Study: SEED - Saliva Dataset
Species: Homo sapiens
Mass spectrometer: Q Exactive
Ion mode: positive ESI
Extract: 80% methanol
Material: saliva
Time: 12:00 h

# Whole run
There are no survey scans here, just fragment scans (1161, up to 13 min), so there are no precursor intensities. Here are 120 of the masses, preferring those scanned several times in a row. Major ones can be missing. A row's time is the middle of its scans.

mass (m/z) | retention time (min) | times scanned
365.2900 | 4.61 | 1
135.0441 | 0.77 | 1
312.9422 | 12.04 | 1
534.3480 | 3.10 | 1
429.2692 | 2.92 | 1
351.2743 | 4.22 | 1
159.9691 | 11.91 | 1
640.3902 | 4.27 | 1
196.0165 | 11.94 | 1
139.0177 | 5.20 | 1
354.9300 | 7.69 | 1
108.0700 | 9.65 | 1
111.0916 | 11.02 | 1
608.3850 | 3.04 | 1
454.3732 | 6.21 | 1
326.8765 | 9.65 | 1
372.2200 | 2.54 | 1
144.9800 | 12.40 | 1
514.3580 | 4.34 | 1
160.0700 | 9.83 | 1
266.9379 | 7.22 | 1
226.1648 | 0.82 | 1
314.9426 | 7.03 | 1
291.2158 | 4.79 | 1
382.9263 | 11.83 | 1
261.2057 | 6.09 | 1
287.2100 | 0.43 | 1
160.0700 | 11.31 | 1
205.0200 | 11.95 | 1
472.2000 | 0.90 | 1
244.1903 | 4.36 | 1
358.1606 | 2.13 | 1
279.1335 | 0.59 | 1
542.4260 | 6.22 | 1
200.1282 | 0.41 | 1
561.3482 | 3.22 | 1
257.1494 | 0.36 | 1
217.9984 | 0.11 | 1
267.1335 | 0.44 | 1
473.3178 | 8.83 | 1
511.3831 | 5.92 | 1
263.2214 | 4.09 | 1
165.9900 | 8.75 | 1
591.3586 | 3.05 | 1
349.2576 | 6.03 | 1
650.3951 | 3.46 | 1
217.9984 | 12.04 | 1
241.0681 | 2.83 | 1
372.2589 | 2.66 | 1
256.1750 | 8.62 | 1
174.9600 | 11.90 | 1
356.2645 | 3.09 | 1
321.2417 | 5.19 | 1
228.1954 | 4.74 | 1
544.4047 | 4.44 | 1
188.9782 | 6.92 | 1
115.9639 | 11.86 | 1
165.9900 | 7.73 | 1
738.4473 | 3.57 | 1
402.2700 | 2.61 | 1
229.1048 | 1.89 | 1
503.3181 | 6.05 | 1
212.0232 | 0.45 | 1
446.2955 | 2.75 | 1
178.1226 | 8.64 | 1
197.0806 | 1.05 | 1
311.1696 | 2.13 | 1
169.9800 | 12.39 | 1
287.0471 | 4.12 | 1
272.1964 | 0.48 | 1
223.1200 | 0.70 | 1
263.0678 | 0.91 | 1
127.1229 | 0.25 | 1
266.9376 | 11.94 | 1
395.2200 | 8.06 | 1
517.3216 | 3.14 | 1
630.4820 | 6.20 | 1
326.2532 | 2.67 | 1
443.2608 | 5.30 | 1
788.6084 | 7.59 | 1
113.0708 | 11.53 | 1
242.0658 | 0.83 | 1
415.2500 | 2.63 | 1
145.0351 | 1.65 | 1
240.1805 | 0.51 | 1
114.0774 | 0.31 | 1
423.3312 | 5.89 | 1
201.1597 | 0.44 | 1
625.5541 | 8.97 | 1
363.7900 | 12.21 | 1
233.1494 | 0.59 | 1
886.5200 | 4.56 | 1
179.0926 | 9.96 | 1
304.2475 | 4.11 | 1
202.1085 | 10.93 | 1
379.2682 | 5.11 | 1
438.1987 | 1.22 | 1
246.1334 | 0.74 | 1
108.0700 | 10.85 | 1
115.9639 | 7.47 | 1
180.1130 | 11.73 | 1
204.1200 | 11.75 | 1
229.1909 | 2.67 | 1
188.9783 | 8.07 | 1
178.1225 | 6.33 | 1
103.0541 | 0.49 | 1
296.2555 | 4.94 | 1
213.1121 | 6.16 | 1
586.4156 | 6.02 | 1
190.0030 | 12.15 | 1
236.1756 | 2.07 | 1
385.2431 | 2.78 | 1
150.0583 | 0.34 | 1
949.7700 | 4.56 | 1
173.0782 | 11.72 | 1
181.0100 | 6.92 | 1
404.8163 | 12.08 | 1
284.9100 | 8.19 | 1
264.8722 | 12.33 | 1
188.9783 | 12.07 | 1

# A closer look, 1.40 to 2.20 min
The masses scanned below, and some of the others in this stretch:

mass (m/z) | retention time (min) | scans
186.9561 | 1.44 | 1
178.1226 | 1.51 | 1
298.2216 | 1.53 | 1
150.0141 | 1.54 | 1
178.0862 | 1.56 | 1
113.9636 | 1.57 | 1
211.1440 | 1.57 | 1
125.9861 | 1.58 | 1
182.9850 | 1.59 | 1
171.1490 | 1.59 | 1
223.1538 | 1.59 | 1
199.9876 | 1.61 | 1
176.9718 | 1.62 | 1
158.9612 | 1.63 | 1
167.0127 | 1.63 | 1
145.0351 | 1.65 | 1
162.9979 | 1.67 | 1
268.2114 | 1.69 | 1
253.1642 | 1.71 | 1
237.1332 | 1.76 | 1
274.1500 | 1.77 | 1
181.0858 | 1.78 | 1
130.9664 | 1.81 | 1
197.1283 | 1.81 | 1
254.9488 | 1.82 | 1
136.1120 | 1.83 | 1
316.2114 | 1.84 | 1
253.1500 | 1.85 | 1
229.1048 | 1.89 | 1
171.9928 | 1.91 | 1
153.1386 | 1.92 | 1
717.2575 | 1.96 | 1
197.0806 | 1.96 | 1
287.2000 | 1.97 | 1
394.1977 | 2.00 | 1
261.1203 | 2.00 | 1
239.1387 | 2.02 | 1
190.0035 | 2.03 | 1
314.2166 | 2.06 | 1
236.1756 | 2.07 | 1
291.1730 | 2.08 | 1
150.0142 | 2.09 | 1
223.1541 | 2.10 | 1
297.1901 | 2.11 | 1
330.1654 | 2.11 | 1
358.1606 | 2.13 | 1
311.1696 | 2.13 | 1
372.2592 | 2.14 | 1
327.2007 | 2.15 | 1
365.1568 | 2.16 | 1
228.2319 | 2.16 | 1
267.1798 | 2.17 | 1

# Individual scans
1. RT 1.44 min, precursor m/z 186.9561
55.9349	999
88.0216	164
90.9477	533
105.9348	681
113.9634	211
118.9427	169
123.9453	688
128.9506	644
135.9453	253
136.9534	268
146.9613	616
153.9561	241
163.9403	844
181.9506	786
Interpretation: Likely inorganic or metal-containing ion. Confidence 0.80.

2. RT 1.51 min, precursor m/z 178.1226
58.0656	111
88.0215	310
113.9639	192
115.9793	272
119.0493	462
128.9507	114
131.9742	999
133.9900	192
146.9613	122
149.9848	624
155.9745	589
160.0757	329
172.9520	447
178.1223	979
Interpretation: Ion formula C11H16NO+; adduct and structure open. Much of the strong signal is not assigned to this ion.

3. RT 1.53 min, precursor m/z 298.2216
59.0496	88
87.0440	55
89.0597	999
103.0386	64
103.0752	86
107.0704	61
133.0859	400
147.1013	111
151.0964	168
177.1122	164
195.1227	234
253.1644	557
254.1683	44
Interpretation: Ion formula probably C13H32NO6+. Confidence 0.61.
Assigned peaks:
- 59.0496 C3H7O+
- 87.0440 C4H7O2+
- 89.0597 C4H9O2+
- 103.0386 C4H7O3+
- 103.0752 C5H11O2+
- 107.0704 C4H11O3+
- 133.0859 C6H13O3+
- 147.1013 C7H15O3+
- 151.0964 C6H15O4+
- 195.1227 C8H19O5+
- 253.1644 C11H25O6+ (loss of C2H7N)

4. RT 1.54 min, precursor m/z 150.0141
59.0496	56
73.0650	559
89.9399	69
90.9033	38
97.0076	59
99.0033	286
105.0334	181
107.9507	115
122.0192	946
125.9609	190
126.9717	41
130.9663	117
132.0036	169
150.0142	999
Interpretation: Losses from the precursor: H2O to 132.0036, CO to 122.0192.

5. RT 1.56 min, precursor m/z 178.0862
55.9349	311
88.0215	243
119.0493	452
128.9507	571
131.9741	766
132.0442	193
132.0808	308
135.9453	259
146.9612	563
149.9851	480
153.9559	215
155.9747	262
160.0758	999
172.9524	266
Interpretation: Ion formula C10H12NO2+; adduct and structure open. This scan alone may not settle the call. Much of the strong signal is not assigned to this ion.

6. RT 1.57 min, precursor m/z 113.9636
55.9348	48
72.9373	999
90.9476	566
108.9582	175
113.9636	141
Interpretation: Reads as iron adduct ion (FeC2H4NO+). Confidence 0.97.

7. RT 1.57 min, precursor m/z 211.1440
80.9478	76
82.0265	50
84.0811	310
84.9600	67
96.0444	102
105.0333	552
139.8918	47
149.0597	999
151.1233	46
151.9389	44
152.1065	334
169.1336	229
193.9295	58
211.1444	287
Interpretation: Likely formula C11H18N2O2 ([M+H]+, ion C11H19N2O2+). Confidence 0.72.
Assigned peaks:
- 84.0811 C5H10N+
- 96.0444 C5H6NO+
- 105.0333 C7H5O+
- 151.1233 C9H15N2+ (loss of C2H4O2)
- 152.1065 C9H14NO+ (loss of C2H5NO)
- 169.1336 C9H17N2O+ (loss of C2H2O)
- 211.1444 C11H19N2O2+ (precursor)

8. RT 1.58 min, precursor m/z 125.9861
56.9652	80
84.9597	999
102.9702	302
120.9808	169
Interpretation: Reads as calcium adduct ion (CaC3H4NO2+). Confidence 0.65.

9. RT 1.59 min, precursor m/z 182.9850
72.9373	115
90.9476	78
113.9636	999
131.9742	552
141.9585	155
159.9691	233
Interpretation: Likely inorganic or metal-containing ion. Confidence 0.80.

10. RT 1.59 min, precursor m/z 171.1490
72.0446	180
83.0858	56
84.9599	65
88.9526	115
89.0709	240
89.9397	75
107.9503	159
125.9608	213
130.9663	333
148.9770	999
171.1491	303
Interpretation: Ion formula probably C9H19N2O+. Much of the strong signal is not assigned to this ion.

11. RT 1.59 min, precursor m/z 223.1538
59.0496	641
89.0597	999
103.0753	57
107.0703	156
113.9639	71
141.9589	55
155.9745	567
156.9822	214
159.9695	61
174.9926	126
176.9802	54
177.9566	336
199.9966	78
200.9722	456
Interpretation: Likely formula C10H22O5 ([M+H]+, ion C10H23O5+). Confidence 0.95.
Assigned peaks:
- 59.0496 C3H7O+
- 89.0597 C4H9O2+
- 103.0753 C5H11O2+
- 107.0703 C4H11O3+
Ranked candidates for C10H22O5 [M+H]+:
- 2-[2-[2-(2-hydroxyethoxy)ethoxy]propoxy]propan-1-ol, CC(CO)OCC(C)OCCOCCO (0.23)
- CC(O)COC(C)COCCOCCO (in silico) (0.08)
- something else (0.69)

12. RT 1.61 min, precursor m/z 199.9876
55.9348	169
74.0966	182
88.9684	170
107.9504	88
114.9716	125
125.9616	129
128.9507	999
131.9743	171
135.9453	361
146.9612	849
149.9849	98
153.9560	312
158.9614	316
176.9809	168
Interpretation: Likely inorganic or metal-containing ion. Confidence 0.80.

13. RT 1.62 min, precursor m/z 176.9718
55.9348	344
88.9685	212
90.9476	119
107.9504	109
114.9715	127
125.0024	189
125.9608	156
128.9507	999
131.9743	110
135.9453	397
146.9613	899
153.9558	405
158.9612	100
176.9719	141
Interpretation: Likely inorganic or metal-containing ion. Confidence 0.80.

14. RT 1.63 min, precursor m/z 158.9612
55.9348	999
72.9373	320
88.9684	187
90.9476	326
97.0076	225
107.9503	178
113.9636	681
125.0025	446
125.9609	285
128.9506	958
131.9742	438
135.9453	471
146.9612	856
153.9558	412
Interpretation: Likely inorganic or metal-containing ion. Confidence 0.80.

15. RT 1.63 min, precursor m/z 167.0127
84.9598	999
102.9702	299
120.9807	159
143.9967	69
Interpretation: Likely inorganic or metal-containing ion. Confidence 0.80.

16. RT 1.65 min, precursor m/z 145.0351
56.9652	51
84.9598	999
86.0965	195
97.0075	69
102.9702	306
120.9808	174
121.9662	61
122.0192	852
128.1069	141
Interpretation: Unknown.

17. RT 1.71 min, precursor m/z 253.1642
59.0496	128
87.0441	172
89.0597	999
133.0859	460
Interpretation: Likely formula C11H24O6 ([M+H]+, ion C11H25O6+). Confidence 0.98.
Assigned peaks:
- 59.0496 C3H7O+
- 87.0441 C4H7O2+
- 89.0597 C4H9O2+
- 133.0859 C6H13O3+
Ranked candidates for C11H24O6 [M+H]+:
- CC(CO)OCCOCCOCCOCCO (in silico) (0.11)
- something else (0.89)

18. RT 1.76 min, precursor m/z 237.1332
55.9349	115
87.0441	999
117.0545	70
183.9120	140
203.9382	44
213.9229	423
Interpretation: Likely formula C10H20O6 ([M+H]+, ion C10H21O6+). Confidence 0.98.
Assigned peaks:
- 87.0441 C4H7O2+
- 117.0545 C5H9O3+
Ranked candidates for C10H20O6 [M+H]+:
- 2-[2-[2-(2-hydroxyethoxy)ethoxy]ethoxy]ethyl acetate, CC(=O)OCCOCCOCCOCCO (in silico) (0.20)
- something else (0.80)

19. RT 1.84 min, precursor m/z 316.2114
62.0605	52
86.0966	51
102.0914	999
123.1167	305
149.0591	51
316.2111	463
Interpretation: Likely formula C16H29NO5 ([M+H]+, ion C16H30NO5+). Confidence 0.96.
Assigned peaks:
- 62.0605 C2H8NO+
- 86.0966 C5H12N+
- 102.0914 C5H12NO+
- 123.1167 C9H15+
- 149.0591 C9H9O2+
- 316.2111 C16H30NO5+ (precursor)
Ranked candidates for C16H29NO5 [M+H]+:
- COC(=O)CCC(=O)OCCN1C(C)(C)CC(O)CC1(C)C (0.10)
- CC1(C)CC(OC(=O)CCCC(=O)O)CC(C)(C)N1CCO (in silico) (0.04)
- COC(=O)CCC(=O)OC1CC(C)(C)N(CCO)C(C)(C)C1 (in silico) (0.04)
- something else (0.82)

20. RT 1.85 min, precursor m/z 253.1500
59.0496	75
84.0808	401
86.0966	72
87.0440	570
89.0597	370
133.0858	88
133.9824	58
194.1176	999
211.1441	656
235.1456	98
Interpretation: Low-mass fragments fit 86.0966 C5H12N+, 84.0808 C5H10N+.

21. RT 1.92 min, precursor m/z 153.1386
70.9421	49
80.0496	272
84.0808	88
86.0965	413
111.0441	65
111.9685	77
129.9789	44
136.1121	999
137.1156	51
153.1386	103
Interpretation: Ion formula C9H17N2+; adduct and structure open. Confidence 1.00.
Assigned peaks:
- 80.0496 C5H6N+ (loss of C4H11N)
- 84.0808 C5H10N+ (loss of C4H7N)
- 86.0965 C5H12N+ (loss of C4H5N)
- 136.1121 C9H14N+ (loss of NH3)
- 153.1386 C9H17N2+ (precursor)

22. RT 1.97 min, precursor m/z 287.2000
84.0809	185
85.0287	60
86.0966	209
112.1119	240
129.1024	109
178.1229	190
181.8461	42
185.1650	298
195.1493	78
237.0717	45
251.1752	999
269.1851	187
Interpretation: Low-mass fragments fit 112.1119 C7H14N+, 86.0966 C5H12N+, 85.0287 C4H5O2+, 84.0809 C5H10N+.

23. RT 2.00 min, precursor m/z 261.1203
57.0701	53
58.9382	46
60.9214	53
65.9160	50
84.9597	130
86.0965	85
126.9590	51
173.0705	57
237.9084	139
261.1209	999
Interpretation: Ion formula C12H18N2NaO3+; adduct and structure open. This ion alone may not settle the call.

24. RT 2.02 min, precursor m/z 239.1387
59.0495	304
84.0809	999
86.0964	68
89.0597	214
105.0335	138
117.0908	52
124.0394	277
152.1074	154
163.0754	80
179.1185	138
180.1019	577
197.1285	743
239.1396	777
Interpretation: Likely formula C12H18N2O3 ([M+H]+, ion C12H19N2O3+). Confidence 0.70.
Assigned peaks:
- 59.0495 C3H7O+
- 84.0809 C5H10N+
- 86.0964 C5H12N+
- 105.0335 C7H5O+
- 117.0908 C6H13O2+
- 124.0394 C6H6NO2+
- 152.1074 C9H14NO+ (loss of C3H5NO2)
- 163.0754 C10H11O2+ (loss of C2H8N2O)
- 179.1185 C10H15N2O+ (loss of C2H4O2)
- 180.1019 C10H14NO2+ (loss of C2H5NO)
- 197.1285 C10H17N2O2+ (loss of C2H2O)
- 239.1396 C12H19N2O3+ (precursor)
Ranked candidates for C12H18N2O3 [M+H]+:
- N-(5-acetamidopentyl)furan-2-carboxamide, CC(=O)NCCCCCNC(=O)c1ccco1 (in silico) (0.20)
- something else (0.80)

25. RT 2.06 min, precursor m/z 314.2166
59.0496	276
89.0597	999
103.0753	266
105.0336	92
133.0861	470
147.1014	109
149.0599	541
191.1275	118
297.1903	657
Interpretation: Likely hexaethylene glycol monomethyl ether, COCCOCCOCCOCCOCCOCCO (C13H28O7, [M+NH4]+). Confidence 0.72. Class: Organooxygen compounds.
Assigned peaks:
- 59.0496 C3H7O+
- 89.0597 C4H9O2+
- 103.0753 C5H11O2+
- 105.0336 C7H5O+
- 133.0861 C6H13O3+
- 147.1014 C7H15O3+
- 149.0599 C9H9O2+
- 297.1903 C13H29O7+ (loss of NH3)
Ranked candidates for C13H28O7 [M+NH4]+:
- hexaethylene glycol monomethyl ether, COCCOCCOCCOCCOCCOCCO (0.72)
- something else (0.28)

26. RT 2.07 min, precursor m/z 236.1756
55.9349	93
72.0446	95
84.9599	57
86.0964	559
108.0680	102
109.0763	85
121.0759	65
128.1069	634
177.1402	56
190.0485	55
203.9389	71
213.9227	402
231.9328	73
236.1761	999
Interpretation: Likely formula C13H21N3O ([M+H]+, ion C13H22N3O+). Confidence 0.97.
Assigned peaks:
- 72.0446 C3H6NO+
- 86.0964 C5H12N+
- 108.0680 C6H8N2+•
- 109.0763 C6H9N2+
- 121.0759 C7H9N2+
- 128.1069 C7H14NO+
- 236.1761 C13H22N3O+ (precursor)
Ranked candidates for C13H21N3O [M+H]+:
- CC(=O)NCCCCCNc1ccc(N)cc1 (in silico) (0.16)
- something else (0.84)

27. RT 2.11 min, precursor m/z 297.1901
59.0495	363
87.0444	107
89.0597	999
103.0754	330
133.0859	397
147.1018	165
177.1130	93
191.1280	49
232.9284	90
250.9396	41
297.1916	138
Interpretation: Elutes with scan 25, and together they fit one molecule, C13H28O7, as [M+NH4]+ there and [M+H]+ here. [M+H]+ of C13H28O7; best candidate, uncertain: hexaethylene glycol monomethyl ether, COCCOCCOCCOCCOCCOCCO. Confidence 0.69.
Assigned peaks:
- 59.0495 C3H7O+
- 87.0444 C4H7O2+
- 89.0597 C4H9O2+
- 103.0754 C5H11O2+
- 133.0859 C6H13O3+
- 147.1018 C7H15O3+
- 177.1130 C8H17O4+
- 191.1280 C9H19O4+
- 297.1916 C13H29O7+ (precursor)
Ranked candidates for C13H28O7 [M+H]+:
- hexaethylene glycol monomethyl ether, COCCOCCOCCOCCOCCOCCO (0.69)
- something else (0.31)

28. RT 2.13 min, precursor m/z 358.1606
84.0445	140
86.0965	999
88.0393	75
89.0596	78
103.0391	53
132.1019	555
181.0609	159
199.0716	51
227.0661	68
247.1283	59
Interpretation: Likely formula C15H23N3O7 ([M+H]+, ion C15H24N3O7+). Confidence 0.91.
Assigned peaks:
- 84.0445 C4H6NO+
- 86.0965 C5H12N+
- 88.0393 C3H6NO2+
- 89.0596 C4H9O2+
- 103.0391 C4H7O3+
- 132.1019 C6H14NO2+
- 181.0609 C8H9N2O3+
- 199.0716 C8H11N2O4+
- 227.0661 C9H11N2O5+
- 247.1283 C10H19N2O5+
Ranked candidates for C15H23N3O7 [M+H]+:
- CCC(C)C(NC(=O)C(CC(=O)O)NC(=O)C1CCC(=O)N1)C(=O)O (in silico) (0.14)
- something else (0.86)

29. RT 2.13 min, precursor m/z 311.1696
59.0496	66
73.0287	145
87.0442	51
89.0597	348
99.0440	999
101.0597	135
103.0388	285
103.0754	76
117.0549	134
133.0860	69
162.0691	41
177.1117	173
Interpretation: Likely formula C13H26O8 ([M+H]+, ion C13H27O8+). Confidence 0.83.
Assigned peaks:
- 59.0496 C3H7O+
- 73.0287 C3H5O2+
- 87.0442 C4H7O2+
- 89.0597 C4H9O2+
- 99.0440 C5H7O2+
- 101.0597 C5H9O2+
- 103.0388 C4H7O3+
- 103.0754 C5H11O2+
- 117.0549 C5H9O3+
- 133.0860 C6H13O3+
- 177.1117 C8H17O4+
Ranked candidates for C13H26O8 [M+H]+:
- O=C(O)CCOCCOCCOCCOCCOCCO (0.18)
- O=C(CCOCCOCCOCCOCCO)OCCO (in silico) (0.08)
- O=C(CCOCCOCCOCCO)OCCOCCO (in silico) (0.03)
- something else (0.71)

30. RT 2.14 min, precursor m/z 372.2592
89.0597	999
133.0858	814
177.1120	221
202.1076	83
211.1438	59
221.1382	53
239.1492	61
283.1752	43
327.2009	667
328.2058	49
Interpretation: Likely formula C16H34O8 ([M+NH4]+, ion C16H38NO8+). Confidence 0.94. Class: Organooxygen compounds.
Assigned peaks:
- 89.0597 C4H9O2+
- 133.0858 C6H13O3+
- 177.1120 C8H17O4+
- 202.1076 C9H16NO4+
- 239.1492 C10H23O6+
- 283.1752 C12H27O7+ (loss of C4H11NO)
- 327.2009 C14H31O8+ (loss of C2H7N)
Ranked candidates for C16H34O8 [M+NH4]+:
- CCOCCOCCOCCOCCOCCOCCOCCO (0.20)
- something else (0.80)

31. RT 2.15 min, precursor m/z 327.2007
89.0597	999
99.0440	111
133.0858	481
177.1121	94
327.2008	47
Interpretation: Ion formula C14H31O8+; adduct and structure open. Confidence 1.00.
Assigned peaks:
- 89.0597 C4H9O2+
- 99.0440 C5H7O2+
- 133.0858 C6H13O3+
- 177.1121 C8H17O4+
- 327.2008 C14H31O8+ (precursor)

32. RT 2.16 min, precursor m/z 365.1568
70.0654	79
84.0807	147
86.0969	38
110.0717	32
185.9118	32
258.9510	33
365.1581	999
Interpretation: Low-mass fragments fit 86.0969 C5H12N+, 84.0807 C5H10N+, 70.0654 C4H8N+.

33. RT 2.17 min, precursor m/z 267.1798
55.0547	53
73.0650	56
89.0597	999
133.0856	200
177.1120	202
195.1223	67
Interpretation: Likely formula C12H26O6 ([M+H]+, ion C12H27O6+). Confidence 0.92. Class: Organooxygen compounds.
Assigned peaks:
- 55.0547 C4H7+
- 73.0650 C4H9O+
- 89.0597 C4H9O2+
- 133.0856 C6H13O3+
- 177.1120 C8H17O4+ (loss of C4H10O2)
- 195.1223 C8H19O5+ (loss of C4H8O)

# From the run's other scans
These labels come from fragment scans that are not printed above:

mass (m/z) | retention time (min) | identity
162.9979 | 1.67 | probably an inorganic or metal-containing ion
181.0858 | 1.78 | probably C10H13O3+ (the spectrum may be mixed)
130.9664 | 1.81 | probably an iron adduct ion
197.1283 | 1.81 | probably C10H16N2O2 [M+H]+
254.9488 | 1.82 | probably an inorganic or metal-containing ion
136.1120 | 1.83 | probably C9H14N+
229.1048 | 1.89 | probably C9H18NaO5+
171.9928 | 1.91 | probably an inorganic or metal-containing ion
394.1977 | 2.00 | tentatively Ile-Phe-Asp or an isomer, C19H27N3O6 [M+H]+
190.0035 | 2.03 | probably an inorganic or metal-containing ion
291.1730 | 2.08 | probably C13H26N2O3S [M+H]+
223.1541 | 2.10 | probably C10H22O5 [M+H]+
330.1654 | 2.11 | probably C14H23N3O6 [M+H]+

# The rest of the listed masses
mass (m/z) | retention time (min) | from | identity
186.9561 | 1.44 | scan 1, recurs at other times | probably an inorganic or metal-containing ion (perhaps background, or a peak's tail)
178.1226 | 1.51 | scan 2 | probably C11H16NO+ (the spectrum may be mixed)
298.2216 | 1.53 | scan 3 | tentatively C13H32NO6+
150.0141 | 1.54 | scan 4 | unassigned
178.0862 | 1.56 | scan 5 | probably C10H12NO2+ (the spectrum may be mixed)
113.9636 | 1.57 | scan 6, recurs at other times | probably an iron adduct ion (perhaps background, or a peak's tail)
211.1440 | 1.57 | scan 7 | probably C11H18N2O2 [M+H]+
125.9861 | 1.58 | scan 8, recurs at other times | probably a calcium adduct ion (perhaps background, or a peak's tail)
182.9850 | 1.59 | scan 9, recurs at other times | probably an inorganic or metal-containing ion (perhaps background, or a peak's tail)
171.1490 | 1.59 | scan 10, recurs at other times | tentatively C9H19N2O+ (the spectrum may be mixed) (perhaps background, or a peak's tail)
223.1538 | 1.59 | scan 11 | probably C10H22O5 [M+H]+
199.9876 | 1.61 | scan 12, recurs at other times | probably an inorganic or metal-containing ion (perhaps background, or a peak's tail)
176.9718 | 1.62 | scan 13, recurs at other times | probably an inorganic or metal-containing ion (perhaps background, or a peak's tail)
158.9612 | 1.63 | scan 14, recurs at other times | probably an inorganic or metal-containing ion (perhaps background, or a peak's tail)
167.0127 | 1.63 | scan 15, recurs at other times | probably an inorganic or metal-containing ion (perhaps background, or a peak's tail)
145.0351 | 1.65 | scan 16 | unassigned
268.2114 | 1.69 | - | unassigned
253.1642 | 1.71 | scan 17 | probably C11H24O6 [M+H]+, in a PEG-type series, so probably a contaminant
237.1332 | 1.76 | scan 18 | probably C10H20O6 [M+H]+
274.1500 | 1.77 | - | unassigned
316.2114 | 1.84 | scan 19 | probably C16H29NO5 [M+H]+
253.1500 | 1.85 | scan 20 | unassigned
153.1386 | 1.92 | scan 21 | C9H17N2+
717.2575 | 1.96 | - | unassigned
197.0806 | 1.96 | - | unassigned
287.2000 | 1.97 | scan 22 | unassigned
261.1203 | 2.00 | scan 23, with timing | probably [M+Na]+ of the molecule that gives 239.1387 (C12H18N2O3)
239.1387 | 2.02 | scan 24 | probably C12H18N2O3 [M+H]+
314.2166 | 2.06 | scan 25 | likely hexaethylene glycol monomethyl ether, C13H28O7 [M+NH4]+, usually a lab contaminant
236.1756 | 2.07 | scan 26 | probably C13H21N3O [M+H]+
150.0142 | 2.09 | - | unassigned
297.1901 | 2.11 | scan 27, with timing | probably [M+H]+ of the molecule that gives 314.2166 (likely hexaethylene glycol monomethyl ether), usually a lab contaminant
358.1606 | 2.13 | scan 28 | probably C15H23N3O7 [M+H]+
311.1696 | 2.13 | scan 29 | probably C13H26O8 [M+H]+
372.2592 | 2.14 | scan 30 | probably C16H34O8 [M+NH4]+, in a PEG-type series, so probably a contaminant
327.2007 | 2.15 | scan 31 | C14H31O8+
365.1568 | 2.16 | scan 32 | unassigned
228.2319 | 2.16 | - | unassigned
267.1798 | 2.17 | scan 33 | probably C12H26O6 [M+H]+

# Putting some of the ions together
- At 2.02 min, 2 masses probably come from one molecule, C12H18N2O3: 239.1387 [M+H]+ and 261.1203 [M+Na]+.
- At 2.06 min, 2 masses probably come from one molecule, likely hexaethylene glycol monomethyl ether (C13H28O7), usually a lab contaminant: 314.2166 [M+NH4]+ and 297.1901 [M+H]+.